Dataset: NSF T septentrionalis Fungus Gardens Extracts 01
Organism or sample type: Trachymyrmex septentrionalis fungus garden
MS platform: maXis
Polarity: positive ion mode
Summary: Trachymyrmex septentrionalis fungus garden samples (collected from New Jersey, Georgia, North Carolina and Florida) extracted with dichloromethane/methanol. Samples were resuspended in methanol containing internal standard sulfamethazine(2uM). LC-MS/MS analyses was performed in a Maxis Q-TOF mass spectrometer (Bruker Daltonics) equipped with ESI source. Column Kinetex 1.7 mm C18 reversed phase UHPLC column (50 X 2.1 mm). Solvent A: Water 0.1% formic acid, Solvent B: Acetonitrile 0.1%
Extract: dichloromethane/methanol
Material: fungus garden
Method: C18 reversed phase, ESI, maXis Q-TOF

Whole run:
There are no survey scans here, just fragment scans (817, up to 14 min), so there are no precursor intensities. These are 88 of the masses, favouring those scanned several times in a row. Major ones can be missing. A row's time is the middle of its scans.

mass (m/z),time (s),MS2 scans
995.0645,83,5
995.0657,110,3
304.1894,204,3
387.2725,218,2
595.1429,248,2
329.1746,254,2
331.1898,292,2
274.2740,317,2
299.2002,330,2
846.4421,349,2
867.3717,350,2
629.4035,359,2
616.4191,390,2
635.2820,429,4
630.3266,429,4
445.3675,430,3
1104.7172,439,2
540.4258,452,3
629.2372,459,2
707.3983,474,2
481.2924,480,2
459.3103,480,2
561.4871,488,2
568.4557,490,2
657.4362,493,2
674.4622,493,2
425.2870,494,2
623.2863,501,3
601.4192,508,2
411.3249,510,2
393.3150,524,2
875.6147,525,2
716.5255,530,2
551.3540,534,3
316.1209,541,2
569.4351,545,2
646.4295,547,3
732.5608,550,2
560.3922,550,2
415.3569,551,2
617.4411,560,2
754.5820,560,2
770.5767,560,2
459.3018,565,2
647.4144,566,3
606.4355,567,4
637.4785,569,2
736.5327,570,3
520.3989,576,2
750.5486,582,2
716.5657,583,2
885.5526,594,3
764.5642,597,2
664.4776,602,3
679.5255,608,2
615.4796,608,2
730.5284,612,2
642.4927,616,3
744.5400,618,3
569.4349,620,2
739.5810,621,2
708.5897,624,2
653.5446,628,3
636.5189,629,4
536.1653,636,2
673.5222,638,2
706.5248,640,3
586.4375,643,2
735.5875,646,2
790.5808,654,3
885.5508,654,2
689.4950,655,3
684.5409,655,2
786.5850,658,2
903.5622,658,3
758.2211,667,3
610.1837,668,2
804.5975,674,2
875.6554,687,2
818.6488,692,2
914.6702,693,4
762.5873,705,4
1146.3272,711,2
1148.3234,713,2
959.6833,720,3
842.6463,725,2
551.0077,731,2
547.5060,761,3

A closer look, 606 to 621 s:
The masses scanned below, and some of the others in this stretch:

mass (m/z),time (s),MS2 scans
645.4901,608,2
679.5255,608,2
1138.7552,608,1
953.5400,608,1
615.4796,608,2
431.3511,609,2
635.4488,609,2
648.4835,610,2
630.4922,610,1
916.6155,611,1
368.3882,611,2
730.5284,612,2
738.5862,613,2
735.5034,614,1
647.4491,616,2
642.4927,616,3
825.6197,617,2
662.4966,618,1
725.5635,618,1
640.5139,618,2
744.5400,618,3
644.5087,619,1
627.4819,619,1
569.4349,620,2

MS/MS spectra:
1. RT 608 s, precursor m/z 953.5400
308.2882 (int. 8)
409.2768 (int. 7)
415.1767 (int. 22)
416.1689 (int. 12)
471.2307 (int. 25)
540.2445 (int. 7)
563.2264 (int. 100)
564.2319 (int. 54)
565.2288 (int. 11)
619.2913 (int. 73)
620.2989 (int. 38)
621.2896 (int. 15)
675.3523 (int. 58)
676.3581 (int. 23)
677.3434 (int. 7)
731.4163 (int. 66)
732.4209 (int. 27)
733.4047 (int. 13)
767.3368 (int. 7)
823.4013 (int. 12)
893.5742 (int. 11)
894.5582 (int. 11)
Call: Best ion formula, uncertain: C56H74N4NaO8+. This ion alone may not settle the call.
Peaks:
  m/z 409.2768 C19H38N4NaO4+
  m/z 540.2445 C30H35N3NaO5+
  m/z 823.4013 C48H56N4NaO7+ loss of C8H18O

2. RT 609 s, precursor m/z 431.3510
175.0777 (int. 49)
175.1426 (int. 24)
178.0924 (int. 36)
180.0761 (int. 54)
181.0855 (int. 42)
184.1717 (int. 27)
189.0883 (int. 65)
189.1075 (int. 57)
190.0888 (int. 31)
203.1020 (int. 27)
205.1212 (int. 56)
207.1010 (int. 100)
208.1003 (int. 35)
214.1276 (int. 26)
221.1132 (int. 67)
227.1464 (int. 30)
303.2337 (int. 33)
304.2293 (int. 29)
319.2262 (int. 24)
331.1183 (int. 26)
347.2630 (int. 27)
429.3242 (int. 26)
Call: Best ion formula, uncertain: C28H47O3+.

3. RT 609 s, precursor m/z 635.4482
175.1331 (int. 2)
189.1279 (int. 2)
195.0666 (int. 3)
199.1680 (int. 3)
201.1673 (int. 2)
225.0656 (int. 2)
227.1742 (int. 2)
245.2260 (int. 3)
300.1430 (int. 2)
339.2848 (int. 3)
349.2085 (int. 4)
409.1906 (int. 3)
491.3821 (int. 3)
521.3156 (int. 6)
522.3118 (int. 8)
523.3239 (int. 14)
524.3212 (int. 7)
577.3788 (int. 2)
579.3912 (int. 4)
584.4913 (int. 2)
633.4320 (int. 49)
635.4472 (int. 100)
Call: Best ion formula, uncertain: C35H64NaO8+. This ion alone may not settle the call.

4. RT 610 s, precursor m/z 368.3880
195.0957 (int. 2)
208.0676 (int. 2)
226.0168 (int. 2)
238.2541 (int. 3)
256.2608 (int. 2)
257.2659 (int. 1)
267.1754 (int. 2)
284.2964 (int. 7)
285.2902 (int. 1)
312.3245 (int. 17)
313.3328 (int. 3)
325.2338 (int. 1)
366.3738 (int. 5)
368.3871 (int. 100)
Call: The ion is C24H50NO+. This scan alone may not settle the call.

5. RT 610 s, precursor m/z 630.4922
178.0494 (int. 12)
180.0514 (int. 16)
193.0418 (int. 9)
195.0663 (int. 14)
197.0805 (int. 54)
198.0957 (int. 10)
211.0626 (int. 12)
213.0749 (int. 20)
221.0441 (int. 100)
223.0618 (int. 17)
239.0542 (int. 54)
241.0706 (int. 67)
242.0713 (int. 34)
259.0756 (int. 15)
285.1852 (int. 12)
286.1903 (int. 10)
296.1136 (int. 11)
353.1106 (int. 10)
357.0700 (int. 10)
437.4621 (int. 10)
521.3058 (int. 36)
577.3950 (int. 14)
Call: Best ion formula, uncertain: C35H68NO8+.
Peaks:
  m/z 178.0494 C9H8NO3+
  m/z 197.0805 C10H13O4+
  m/z 213.0749 C10H13O5+
  m/z 221.0441 C11H9O5+
  m/z 239.0542 C11H11O6+
  m/z 241.0706 C11H13O6+
  m/z 285.1852 C19H25O2+

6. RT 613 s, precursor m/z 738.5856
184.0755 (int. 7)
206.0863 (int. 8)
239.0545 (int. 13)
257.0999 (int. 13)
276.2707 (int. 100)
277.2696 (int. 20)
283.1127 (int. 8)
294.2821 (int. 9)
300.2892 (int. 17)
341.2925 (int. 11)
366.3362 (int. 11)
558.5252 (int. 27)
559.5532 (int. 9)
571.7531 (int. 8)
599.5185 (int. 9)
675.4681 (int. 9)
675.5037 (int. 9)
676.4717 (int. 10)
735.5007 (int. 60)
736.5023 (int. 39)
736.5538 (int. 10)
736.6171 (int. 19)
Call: Best ion formula, uncertain: C43H80NO8+.

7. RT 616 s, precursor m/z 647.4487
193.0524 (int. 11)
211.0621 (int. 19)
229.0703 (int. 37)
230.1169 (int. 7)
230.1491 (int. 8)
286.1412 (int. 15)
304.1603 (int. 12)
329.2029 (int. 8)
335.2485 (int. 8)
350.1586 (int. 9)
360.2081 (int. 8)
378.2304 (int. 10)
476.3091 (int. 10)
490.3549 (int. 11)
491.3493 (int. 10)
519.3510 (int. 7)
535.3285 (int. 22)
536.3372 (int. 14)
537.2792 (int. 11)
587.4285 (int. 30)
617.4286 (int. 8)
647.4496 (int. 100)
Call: Best ion formula, uncertain: C36H64NaO8+. This scan alone may not settle the call.

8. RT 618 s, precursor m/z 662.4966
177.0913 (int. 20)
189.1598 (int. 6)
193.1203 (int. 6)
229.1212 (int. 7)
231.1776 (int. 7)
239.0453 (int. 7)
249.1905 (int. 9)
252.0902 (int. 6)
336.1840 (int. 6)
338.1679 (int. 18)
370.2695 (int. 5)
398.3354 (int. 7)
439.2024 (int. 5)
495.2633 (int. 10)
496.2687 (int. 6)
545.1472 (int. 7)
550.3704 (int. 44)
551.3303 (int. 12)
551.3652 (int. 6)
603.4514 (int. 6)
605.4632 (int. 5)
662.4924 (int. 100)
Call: Best ion formula, uncertain: C37H69NNaO7+. This ion alone may not settle the call.
Peaks:
  m/z 177.0913 C11H13O2+
  m/z 193.1203 C10H18NaO2+
  m/z 229.1212 C15H17O2+
  m/z 550.3704 C29H53NNaO7+ loss of C8H16
  m/z 662.4924 C37H69NNaO7+ precursor

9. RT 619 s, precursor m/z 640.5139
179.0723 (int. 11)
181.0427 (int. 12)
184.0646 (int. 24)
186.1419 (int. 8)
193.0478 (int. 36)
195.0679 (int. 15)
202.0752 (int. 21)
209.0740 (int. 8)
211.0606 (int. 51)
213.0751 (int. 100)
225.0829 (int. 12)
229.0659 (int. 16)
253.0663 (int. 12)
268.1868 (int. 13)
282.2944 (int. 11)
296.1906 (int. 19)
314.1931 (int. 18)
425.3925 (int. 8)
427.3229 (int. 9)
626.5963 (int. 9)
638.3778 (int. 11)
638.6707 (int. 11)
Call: Best ion formula, uncertain: C37H70NO7+. This scan alone may not settle the call.

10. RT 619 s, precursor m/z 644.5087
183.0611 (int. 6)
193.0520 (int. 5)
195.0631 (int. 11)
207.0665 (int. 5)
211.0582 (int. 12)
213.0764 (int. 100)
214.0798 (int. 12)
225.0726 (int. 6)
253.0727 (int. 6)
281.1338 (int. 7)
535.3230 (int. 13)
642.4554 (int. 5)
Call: Best ion formula, uncertain: C36H70NO8+. This scan alone may not settle the call.
Peaks:
  m/z 213.0764 C10H13O5+

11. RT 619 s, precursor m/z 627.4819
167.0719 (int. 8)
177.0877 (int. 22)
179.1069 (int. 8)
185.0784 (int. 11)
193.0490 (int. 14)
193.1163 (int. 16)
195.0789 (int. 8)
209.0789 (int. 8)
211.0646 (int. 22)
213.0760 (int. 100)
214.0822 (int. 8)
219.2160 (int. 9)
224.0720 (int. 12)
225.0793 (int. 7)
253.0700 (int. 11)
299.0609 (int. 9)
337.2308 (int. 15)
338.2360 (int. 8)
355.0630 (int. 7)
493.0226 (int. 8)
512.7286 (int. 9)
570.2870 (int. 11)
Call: Best ion formula, uncertain: C36H67O8+. This ion alone may not settle the call.
Peaks:
  m/z 179.1069 C11H15O2+
  m/z 193.0490 C10H9O4+
  m/z 213.0760 C10H13O5+
  m/z 253.0700 C12H13O6+

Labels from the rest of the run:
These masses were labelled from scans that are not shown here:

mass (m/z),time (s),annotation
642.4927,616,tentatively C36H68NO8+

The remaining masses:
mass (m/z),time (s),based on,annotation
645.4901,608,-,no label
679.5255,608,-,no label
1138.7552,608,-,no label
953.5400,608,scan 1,tentatively C56H74N4NaO8+
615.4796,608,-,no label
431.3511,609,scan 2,tentatively C28H47O3+
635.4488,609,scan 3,tentatively C35H64NaO8+
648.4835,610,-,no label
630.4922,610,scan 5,tentatively C35H68NO8+
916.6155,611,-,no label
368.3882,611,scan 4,probably C24H50NO+
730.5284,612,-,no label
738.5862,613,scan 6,tentatively C43H80NO8+
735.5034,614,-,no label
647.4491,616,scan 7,tentatively C36H64NaO8+
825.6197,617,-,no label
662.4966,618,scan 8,tentatively C37H69NNaO7+
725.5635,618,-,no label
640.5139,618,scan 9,tentatively C37H70NO7+
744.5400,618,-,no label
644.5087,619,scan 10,tentatively C36H70NO8+
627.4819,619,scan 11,tentatively C36H67O8+
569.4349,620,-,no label